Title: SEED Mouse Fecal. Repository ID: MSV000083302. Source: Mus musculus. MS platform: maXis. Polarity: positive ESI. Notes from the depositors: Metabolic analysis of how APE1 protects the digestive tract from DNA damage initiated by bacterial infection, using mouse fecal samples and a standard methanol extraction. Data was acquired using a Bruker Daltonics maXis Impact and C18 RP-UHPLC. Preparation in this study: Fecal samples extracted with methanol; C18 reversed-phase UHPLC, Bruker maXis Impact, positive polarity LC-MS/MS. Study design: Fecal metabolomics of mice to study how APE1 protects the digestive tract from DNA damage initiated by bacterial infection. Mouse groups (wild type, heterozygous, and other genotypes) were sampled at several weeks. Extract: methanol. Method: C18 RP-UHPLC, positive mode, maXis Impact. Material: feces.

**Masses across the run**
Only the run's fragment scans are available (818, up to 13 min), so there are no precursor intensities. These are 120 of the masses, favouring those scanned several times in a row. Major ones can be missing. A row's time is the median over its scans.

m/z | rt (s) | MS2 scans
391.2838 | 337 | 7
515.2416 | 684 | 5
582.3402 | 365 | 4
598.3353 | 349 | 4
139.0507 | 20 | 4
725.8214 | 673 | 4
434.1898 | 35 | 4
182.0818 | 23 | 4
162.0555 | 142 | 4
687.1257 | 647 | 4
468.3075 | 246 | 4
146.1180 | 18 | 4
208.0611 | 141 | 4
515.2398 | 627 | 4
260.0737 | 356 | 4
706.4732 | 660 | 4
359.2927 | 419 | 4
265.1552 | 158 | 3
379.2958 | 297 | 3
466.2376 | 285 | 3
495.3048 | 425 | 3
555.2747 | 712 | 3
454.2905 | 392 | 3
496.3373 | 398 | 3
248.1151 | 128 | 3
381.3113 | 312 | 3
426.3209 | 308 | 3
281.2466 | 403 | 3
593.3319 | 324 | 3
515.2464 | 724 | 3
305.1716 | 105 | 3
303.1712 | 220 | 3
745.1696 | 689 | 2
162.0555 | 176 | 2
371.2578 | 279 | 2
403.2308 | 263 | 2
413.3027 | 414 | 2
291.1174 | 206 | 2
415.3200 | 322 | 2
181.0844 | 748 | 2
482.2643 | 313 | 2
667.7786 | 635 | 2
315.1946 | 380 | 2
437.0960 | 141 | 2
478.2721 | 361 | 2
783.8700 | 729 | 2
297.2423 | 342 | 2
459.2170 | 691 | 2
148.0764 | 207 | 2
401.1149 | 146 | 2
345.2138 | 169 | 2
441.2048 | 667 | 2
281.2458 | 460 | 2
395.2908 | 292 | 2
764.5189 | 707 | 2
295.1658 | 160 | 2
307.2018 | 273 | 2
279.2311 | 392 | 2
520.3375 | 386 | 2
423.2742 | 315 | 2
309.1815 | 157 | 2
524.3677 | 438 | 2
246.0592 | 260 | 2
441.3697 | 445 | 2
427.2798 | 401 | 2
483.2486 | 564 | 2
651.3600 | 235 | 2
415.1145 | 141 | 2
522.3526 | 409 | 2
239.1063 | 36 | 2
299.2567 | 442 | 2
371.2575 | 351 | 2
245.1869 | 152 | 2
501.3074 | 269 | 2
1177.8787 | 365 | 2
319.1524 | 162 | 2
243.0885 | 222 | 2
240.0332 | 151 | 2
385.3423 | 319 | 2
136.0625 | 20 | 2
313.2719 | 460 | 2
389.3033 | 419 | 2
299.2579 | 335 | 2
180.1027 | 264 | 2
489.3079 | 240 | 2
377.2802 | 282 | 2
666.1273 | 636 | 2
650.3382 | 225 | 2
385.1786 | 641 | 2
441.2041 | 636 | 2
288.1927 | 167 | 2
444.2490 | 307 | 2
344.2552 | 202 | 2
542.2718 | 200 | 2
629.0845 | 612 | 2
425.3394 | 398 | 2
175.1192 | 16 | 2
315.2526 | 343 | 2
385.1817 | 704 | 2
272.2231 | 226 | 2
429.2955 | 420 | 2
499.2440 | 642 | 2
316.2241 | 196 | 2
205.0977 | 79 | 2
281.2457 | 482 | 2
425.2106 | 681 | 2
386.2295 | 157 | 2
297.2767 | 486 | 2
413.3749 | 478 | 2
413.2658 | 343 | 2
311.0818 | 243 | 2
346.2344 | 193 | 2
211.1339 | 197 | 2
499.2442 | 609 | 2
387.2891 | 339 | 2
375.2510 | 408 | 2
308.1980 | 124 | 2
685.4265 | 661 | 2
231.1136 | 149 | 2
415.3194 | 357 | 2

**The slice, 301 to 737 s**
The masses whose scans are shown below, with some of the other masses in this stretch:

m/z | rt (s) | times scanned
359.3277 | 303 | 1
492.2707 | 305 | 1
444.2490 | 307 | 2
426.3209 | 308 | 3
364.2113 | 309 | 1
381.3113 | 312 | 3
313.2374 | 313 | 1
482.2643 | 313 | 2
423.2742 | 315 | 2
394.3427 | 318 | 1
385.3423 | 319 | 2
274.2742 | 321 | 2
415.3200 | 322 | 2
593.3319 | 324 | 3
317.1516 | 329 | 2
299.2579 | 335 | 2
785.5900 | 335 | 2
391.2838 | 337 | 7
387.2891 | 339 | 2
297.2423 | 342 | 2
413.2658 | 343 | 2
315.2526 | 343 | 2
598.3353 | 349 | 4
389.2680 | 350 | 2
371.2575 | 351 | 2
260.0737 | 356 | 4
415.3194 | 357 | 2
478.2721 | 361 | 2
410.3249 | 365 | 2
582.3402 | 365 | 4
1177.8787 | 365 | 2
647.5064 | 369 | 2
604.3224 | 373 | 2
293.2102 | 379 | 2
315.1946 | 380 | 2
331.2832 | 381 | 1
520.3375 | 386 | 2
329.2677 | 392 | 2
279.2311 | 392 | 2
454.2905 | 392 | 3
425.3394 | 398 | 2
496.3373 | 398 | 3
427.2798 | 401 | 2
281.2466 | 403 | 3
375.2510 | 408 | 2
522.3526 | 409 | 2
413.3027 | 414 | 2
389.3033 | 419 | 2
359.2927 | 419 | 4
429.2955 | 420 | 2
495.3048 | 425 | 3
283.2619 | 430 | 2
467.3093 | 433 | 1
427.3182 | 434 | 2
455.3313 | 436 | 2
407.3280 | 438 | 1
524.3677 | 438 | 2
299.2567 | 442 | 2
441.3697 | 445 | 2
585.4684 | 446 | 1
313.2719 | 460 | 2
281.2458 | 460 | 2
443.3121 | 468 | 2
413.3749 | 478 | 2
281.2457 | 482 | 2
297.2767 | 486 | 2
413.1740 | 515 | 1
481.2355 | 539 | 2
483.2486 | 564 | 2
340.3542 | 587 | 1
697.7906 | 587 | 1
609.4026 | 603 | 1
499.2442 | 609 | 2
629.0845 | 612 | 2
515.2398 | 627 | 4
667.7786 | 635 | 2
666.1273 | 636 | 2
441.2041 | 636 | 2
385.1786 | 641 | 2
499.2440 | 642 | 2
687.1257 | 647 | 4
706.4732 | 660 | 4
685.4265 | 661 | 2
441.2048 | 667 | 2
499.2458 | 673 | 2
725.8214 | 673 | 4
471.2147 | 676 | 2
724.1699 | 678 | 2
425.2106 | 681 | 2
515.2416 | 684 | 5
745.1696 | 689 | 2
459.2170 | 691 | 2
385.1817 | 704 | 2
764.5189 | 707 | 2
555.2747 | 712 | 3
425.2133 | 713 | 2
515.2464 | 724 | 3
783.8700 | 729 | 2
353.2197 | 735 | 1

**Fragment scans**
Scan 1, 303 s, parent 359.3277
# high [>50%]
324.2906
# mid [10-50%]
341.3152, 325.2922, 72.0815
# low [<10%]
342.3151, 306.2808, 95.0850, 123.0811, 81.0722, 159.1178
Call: C20H43N2O3+; most likely C20H42N2O3 as [M+H]+. No structure assigned.
Chance of each structure for C20H42N2O3 [M+H]+: 0.09 NCCCCNC(=O)CCCCCCCCC(O)CCCCCCO (in silico); 0.07 NCCCCNC(=O)CCCCCCCC(O)CCCCCCCO (in silico); 0.84 not listed

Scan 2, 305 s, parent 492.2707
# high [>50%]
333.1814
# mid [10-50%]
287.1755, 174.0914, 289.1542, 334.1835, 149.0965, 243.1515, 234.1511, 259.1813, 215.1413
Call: Unassigned.

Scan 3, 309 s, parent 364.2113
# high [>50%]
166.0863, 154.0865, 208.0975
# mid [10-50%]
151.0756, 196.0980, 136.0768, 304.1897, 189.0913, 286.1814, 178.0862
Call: C20H30NO5+; most likely C20H29NO5 as [M+H]+. No structure assigned.

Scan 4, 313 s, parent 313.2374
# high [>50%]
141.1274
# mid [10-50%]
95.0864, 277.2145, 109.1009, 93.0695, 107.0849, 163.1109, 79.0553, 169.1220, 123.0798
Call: Composition C18H33O4+; not identified further.

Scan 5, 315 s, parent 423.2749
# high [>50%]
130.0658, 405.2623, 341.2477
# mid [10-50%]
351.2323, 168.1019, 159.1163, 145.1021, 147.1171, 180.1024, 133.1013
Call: Losses from the precursor: H2O to 405.2623. Best ion formula, uncertain: C24H39O6+. This scan alone may not settle the call.

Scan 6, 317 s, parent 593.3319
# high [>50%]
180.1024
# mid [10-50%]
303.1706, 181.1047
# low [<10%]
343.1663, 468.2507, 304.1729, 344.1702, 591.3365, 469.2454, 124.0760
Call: [M+H]+ of C33H44N4O6; best candidate, uncertain: Urobilinogen, CCC1=C(C)C(Cc2[nH]c(Cc3[nH]c(CC4NC(=O)C(C)=C4CC)c(C)c3CCC(=O)O)c(CCC(=O)O)c2C)NC1=O.
Chance of each structure for C33H44N4O6 [M+H]+: 0.62 Urobilinogen, CCC1=C(C)C(Cc2[nH]c(Cc3[nH]c(CC4NC(=O)C(C)=C4CC)c(C)c3CCC(=O)O)c(CCC(=O)O)c2C)NC1=O; 0.06 CCC1=C(C)C(Cc2[nH]c(Cc3[nH]c(CC4NC(=O)C(CC)=C4C)c(C)c3CCC(=O)O)c(CCC(=O)O)c2C)NC1=O; 0.32 not listed

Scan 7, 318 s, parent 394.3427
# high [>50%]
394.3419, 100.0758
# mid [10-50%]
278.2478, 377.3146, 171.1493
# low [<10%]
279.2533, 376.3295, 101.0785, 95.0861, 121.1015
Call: C23H44N3O2+; most likely C23H43N3O2 as [M+H]+. No structure assigned.
Chance of each structure for C23H43N3O2 [M+H]+: 0.14 CCCCCC=CCC=CCCCC(=O)NCCCCNCCCNC(C)=O (in silico); 0.86 not listed

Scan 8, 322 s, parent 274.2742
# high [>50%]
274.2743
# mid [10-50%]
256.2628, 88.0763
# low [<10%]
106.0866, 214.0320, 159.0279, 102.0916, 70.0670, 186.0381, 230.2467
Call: Losses from the precursor: H2O to 256.2628. [M+H]+ of C16H35NO2; a weak lead is Lauryldiethanolamine, CCCCCCCCCCCCN(CCO)CCO or something close to it. Class: Organonitrogen compounds.

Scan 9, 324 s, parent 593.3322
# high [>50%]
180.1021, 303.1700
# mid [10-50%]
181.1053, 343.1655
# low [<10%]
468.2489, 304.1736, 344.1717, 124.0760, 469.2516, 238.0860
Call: [M+H]+ of C33H44N4O6; best candidate, uncertain: Urobilinogen, CCC1=C(C)C(Cc2[nH]c(Cc3[nH]c(CC4NC(=O)C(C)=C4CC)c(C)c3CCC(=O)O)c(CCC(=O)O)c2C)NC1=O. Class: Tetrapyrroles and derivatives.
Chance of each structure for C33H44N4O6 [M+H]+: 0.65 Urobilinogen, CCC1=C(C)C(Cc2[nH]c(Cc3[nH]c(CC4NC(=O)C(C)=C4CC)c(C)c3CCC(=O)O)c(CCC(=O)O)c2C)NC1=O; 0.06 CCC1=C(C)C(Cc2[nH]c(Cc3[nH]c(CC4NC(=O)C(CC)=C4C)c(C)c3CCC(=O)O)c(CCC(=O)O)c2C)NC1=O; 0.29 not listed

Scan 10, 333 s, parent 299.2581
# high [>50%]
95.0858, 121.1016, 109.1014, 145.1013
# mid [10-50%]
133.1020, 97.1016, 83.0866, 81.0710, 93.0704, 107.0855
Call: Tentatively the lipid FA 18:1;O (C18H34O3, [M+H]+).

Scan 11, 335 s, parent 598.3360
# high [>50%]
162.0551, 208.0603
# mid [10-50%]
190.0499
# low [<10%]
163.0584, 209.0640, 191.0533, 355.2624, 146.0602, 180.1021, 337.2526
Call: Formula candidates: C27H53NO11P+ 0.20; C34H48NO8+ 0.16.

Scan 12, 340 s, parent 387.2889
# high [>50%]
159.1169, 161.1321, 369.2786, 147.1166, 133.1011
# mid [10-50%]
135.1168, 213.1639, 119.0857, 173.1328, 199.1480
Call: Composition C25H39O3+; not identified further. Class: Steroids and steroid derivatives.

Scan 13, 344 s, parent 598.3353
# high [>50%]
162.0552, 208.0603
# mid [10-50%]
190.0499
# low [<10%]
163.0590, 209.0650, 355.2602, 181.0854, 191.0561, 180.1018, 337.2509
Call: Formula candidates: C32H49NNaO8+ 0.11.

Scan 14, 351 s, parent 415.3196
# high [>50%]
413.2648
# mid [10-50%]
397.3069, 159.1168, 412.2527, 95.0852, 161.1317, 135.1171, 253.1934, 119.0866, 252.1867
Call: Losses from the precursor: H2O to 397.3069. C27H43O3+; most likely C27H46O5 as [M+H-2H2O]+. No structure assigned. Class: Steroids and steroid derivatives. This scan alone may not settle the call.
Chance of each structure for C27H46O5 [M+H-2H2O]+: 0.27 1beta,3alpha,7alpha-trihydroxy-5beta-cholestan-26-oic acid, CC(CCCC(C)C1CCC2C3C(O)CC4CC(O)CC(O)C4(C)C3CCC12C)C(=O)O; 0.22 CC(CCCC(C)C1CCC2C3C(O)C(O)C4CC(O)CCC4(C)C3CCC12C)C(=O)O; 0.04 CC(CCCC(C)C1CCC2C3CC(O)C4(O)CC(O)CCC4(C)C3CCC12C)C(=O)O; 0.03 CC(CCCC(C)C1CC(O)C2C3C(O)CC4CC(O)CCC4(C)C3CCC12C)C(=O)O; 0.44 not listed

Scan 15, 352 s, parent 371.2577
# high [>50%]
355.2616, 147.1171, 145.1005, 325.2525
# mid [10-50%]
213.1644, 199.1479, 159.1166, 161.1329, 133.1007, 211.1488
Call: Losses from the precursor: CH2O2 to 325.2525. Composition C24H35O3+; not identified further. Class: Steroids and steroid derivatives.

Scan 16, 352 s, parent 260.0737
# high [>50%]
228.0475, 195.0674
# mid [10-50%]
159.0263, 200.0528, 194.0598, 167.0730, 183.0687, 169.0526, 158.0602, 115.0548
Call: Losses from the precursor: CH4O to 228.0475, C2H4O2 to 200.0528. Best ion formula, uncertain: C14H14NO2S+.

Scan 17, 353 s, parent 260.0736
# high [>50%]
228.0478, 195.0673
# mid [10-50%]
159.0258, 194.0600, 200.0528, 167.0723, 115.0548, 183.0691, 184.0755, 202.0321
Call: Losses from the precursor: CH4O to 228.0478, C2H4O2 to 200.0528. Best ion formula, uncertain: C14H14NO2S+.

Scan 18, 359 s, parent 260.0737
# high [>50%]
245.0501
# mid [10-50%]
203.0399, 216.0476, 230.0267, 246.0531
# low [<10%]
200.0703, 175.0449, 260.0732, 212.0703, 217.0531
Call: C14H14NO2S+; most likely C14H13NO2S as [M+H]+. No structure assigned.

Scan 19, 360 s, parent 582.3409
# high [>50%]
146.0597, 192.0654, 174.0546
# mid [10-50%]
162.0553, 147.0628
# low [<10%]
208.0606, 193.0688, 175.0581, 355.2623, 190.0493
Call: Formula candidates: C34H48NO7+ 0.26.

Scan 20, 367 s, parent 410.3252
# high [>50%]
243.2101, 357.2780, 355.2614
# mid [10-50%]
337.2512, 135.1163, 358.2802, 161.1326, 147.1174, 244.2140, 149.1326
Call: Composition C24H44NO4+; not identified further. This scan alone may not settle the call. Some main peaks are unassigned, so the spectrum may be mixed.

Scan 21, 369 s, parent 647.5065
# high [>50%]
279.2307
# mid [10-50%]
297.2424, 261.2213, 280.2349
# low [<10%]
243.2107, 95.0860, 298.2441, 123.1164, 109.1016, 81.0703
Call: Best ion formula, uncertain: C36H71O9+.

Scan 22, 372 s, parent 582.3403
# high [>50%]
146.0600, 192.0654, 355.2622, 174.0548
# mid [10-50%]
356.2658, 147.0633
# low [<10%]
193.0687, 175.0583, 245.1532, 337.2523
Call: Best ion formula, uncertain: C34H48NO7+. This ion alone may not settle the call.

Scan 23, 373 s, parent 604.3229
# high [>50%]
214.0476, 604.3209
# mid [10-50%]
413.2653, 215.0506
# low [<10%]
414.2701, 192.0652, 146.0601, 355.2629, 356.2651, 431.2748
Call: Best ion formula, uncertain: C34H47NNaO7+.
Chance of each structure for C34H47NO7 [M+Na]+: 0.23 CC(CCC(=O)O)C1CCC2C3C(O)CC4CC(OC(=O)CC5C(=O)Nc6ccccc65)CCC4(C)C3CC(O)C12C (in silico); 0.77 not listed

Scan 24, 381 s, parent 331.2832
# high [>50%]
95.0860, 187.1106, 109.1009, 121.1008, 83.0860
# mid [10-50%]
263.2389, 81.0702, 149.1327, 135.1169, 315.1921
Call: Best ion formula, uncertain: C19H39O4+.
Chance of each structure for C19H38O4 [M+H]+: 0.05 methyl 10,18-dihydroxyoctadecanoate, COC(=O)CCCCCCCCC(O)CCCCCCCCO; 0.04 methyl 9,18-dihydroxyoctadecanoate, COC(=O)CCCCCCCC(O)CCCCCCCCCO; 0.04 methyl 9,10-dihydroxyoctadecanoate, CCCCCCCCC(O)C(O)CCCCCCCC(=O)OC; 0.87 not listed

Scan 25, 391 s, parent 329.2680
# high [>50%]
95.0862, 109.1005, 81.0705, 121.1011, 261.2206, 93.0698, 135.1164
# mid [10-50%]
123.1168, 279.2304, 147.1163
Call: Tentatively the lipid FA 18:1;O2 methyl ester (C19H36O4, [M+H]+).

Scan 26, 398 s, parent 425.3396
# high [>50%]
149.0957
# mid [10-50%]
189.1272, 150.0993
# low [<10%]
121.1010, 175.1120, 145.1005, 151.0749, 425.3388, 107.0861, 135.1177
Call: [M+H]+ of C29H44O2; a weak lead is alpha-Tocotrienol, CC(C)=CCCC(C)=CCCC(C)=CCCC1(C)CCc2c(C)c(O)c(C)c(C)c2O1 or something close to it. Class: Prenol lipids.
Chance of each structure for C29H44O2 [M+H]+: 0.42 alpha-Tocotrienol, CC(C)=CCCC(C)=CCCC(C)=CCCC1(C)CCc2c(C)c(O)c(C)c(C)c2O1; 0.10 CC(=CCCC(C)=CCCC(C)=CCCC1(C)CCc2c(C)cc(C)c(C)c2O1)CO (in silico); 0.48 not listed

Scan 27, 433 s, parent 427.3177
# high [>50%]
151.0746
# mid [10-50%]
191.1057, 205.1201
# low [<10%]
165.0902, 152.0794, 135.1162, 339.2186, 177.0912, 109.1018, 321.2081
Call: Best ion formula, uncertain: C28H43O3+. Class: Prenol lipids.
Chance of each structure for C28H42O3 [M+H]+: 0.30 13'-Hydroxy-gamma-tocotrienol, CC(=CCCC(C)=CCCC(C)=CCCC1(C)CCc2cc(O)c(C)c(C)c2O1)CO; 0.70 not listed

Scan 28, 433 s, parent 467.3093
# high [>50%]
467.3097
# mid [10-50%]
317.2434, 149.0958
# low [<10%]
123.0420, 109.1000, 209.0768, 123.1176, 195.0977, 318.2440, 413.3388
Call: C28H44NaO4+; most likely C28H44O4 as [M+Na]+. No structure assigned. Class: Prenol lipids. This ion alone may not settle the call.

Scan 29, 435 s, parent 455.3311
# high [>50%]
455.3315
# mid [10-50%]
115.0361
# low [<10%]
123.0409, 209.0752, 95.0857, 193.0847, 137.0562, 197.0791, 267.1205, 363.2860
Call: Best ion formula, uncertain: C24H48NaO6+. This scan alone may not settle the call.

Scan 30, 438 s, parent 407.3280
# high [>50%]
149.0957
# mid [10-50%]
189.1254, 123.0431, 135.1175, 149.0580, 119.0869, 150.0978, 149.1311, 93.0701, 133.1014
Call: By mass alone: 135.1175 C10H15+. Formula candidates: C24H43N2O3+ 0.17.

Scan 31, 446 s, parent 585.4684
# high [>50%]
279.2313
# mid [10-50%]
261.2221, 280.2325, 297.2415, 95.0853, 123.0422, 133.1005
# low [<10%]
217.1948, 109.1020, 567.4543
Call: Best ion formula, uncertain: C34H65O7+.

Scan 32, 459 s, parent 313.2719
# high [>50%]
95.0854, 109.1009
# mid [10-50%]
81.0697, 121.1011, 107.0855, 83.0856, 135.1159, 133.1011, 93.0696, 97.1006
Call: C19H37O3+; most likely C19H36O3 as [M+H]+. No structure assigned.

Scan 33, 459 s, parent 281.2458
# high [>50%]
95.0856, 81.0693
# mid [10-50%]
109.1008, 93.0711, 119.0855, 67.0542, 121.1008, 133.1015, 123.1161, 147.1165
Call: Best ion formula, uncertain: C18H33O2+. This scan alone may not settle the call.

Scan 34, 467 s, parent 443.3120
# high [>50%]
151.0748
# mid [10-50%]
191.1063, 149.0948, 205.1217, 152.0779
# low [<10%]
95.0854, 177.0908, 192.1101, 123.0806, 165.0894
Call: [M+H]+ of C28H42O4; a weak lead is CC(=CCCC1(C)CCc2c(C)c(O)cc(C)c2O1)CCC=C(C)CCCC(C)C(=O)O or something close to it.
Chance of each structure for C28H42O4 [M+H]+: 0.08 CC(=CCCC1(C)CCc2c(C)c(O)cc(C)c2O1)CCC=C(C)CCCC(C)C(=O)O; 0.08 COc1cc(C)c2c(c1)CCC(C)(CCC=C(C)CCC=C(C)CCCC(C)C(=O)O)O2; 0.07 CC(=CCCC1(C)CCc2cc(O)c(C)c(C)c2O1)CCC=C(C)CCCC(C)C(=O)O (in silico); 0.04 COC(=O)C(C)CCCC(C)=CCCC(C)=CCCC1(C)CCc2cc(O)cc(C)c2O1; 0.73 not listed

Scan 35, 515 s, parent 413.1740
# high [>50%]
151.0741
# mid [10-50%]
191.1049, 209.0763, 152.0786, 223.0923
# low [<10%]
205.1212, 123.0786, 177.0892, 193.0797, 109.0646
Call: Formula candidates: C19H29N2O6S+ 0.12.

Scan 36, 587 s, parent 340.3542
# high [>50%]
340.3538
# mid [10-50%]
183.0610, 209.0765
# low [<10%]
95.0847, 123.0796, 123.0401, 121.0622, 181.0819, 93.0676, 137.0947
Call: No annotation.

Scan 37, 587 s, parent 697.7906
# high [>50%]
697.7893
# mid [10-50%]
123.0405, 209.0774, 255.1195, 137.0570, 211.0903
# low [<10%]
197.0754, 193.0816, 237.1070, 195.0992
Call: Unknown.

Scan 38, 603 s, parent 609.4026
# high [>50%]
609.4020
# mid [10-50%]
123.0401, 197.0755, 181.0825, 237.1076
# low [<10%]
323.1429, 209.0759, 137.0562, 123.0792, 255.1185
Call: Unassigned.

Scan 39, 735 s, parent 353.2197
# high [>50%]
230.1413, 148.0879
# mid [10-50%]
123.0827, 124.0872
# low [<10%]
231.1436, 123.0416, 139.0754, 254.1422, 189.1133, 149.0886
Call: Best ion formula, uncertain: C18H25N8+.

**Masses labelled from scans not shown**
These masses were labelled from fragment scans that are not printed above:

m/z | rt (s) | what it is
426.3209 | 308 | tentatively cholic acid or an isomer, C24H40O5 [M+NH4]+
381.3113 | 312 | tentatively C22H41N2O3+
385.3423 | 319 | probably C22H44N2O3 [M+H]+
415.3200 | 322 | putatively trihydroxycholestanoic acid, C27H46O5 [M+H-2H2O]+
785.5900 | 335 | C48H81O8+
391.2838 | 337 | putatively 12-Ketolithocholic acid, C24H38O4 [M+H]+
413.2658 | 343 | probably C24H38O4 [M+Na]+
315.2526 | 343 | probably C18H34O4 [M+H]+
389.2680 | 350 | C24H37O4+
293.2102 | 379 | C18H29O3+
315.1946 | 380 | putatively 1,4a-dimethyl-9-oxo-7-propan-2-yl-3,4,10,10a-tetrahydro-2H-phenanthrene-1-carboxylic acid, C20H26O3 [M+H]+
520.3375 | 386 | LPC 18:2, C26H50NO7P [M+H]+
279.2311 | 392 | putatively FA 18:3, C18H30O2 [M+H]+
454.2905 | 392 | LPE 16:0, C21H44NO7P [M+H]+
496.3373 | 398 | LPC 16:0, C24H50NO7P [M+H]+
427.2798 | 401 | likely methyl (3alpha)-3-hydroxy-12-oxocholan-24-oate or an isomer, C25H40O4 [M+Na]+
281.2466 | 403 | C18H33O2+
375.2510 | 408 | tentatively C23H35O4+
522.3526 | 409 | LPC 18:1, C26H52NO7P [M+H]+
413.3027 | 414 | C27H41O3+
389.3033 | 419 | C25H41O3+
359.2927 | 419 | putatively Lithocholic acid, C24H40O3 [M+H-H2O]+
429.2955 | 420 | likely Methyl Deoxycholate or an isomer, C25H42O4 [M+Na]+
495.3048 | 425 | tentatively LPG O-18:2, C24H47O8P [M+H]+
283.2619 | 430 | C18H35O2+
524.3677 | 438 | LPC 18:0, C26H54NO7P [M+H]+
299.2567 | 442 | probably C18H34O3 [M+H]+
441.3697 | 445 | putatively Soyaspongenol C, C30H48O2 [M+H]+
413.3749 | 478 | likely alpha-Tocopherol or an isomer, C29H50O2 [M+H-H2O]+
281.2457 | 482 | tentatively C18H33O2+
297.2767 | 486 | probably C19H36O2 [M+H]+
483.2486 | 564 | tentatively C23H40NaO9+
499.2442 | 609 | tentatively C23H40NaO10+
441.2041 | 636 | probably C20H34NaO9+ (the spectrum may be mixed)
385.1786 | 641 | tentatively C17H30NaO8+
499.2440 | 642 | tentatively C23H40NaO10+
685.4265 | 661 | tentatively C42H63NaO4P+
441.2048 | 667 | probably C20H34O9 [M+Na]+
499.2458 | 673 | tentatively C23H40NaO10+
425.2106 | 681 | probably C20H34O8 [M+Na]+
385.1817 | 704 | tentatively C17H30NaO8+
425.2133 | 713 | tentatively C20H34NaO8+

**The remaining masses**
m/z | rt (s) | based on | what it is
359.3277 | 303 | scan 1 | probably C20H42N2O3 [M+H]+
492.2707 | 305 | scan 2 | unknown
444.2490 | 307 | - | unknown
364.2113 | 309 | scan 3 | probably C20H29NO5 [M+H]+
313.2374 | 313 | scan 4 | C18H33O4+
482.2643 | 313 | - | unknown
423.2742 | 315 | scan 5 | tentatively C24H39O6+
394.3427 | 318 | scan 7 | probably C23H43N3O2 [M+H]+
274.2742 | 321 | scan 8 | tentatively Lauryldiethanolamine or an isomer, C16H35NO2 [M+H]+, usually a lab contaminant
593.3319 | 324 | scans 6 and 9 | tentatively Urobilinogen, C33H44N4O6 [M+H]+
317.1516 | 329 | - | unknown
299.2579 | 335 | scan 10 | tentatively FA 18:1;O, C18H34O3 [M+H]+
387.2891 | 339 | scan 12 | C25H39O3+
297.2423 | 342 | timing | probably [M+H-H2O]+ of the molecule that gives 315.2526 (C18H34O4)
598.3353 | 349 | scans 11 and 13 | unknown
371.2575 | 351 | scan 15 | C24H35O3+
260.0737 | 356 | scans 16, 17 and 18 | probably C14H13NO2S [M+H]+
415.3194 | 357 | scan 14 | probably C27H46O5 [M+H-2H2O]+
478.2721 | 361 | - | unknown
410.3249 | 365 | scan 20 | probably C24H44NO4+ (the spectrum may be mixed)
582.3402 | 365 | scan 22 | tentatively C34H48NO7+
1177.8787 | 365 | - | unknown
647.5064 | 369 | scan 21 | tentatively C36H71O9+
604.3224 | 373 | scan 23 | tentatively C34H47NNaO7+
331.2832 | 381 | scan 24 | tentatively C19H39O4+
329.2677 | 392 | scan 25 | tentatively FA 18:1;O2 methyl ester, C19H36O4 [M+H]+
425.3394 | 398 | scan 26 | tentatively alpha-Tocotrienol or an isomer, C29H44O2 [M+H]+
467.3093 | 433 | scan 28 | probably C28H44O4 [M+Na]+
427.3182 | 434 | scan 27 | tentatively C28H43O3+
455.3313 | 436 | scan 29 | tentatively C24H48NaO6+
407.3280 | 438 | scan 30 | unknown
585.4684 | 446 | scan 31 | tentatively C34H65O7+
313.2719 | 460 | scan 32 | probably C19H36O3 [M+H]+
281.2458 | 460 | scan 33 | tentatively C18H33O2+
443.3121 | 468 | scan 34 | tentatively CC(=CCCC1(C)CCc2c(C)c(O)cc(C)c2O1)CCC=C(C)CCCC(C)C(=O)O or an isomer, C28H42O4 [M+H]+
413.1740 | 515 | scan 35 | unknown
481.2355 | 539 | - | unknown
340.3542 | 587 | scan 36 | unknown
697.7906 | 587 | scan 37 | unknown
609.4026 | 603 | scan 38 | unknown
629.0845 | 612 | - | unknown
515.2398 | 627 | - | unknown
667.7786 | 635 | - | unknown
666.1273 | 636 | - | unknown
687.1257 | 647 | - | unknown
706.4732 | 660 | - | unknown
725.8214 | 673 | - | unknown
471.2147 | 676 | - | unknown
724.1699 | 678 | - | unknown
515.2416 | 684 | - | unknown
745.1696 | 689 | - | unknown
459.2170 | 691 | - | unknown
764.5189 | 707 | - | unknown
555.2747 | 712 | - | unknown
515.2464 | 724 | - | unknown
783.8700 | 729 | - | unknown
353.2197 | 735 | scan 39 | tentatively C18H25N8+

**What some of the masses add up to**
- At 343 s, 2 masses probably come from one molecule, C18H34O4: 315.2526 [M+H]+ and 297.2423 [M+H-H2O]+.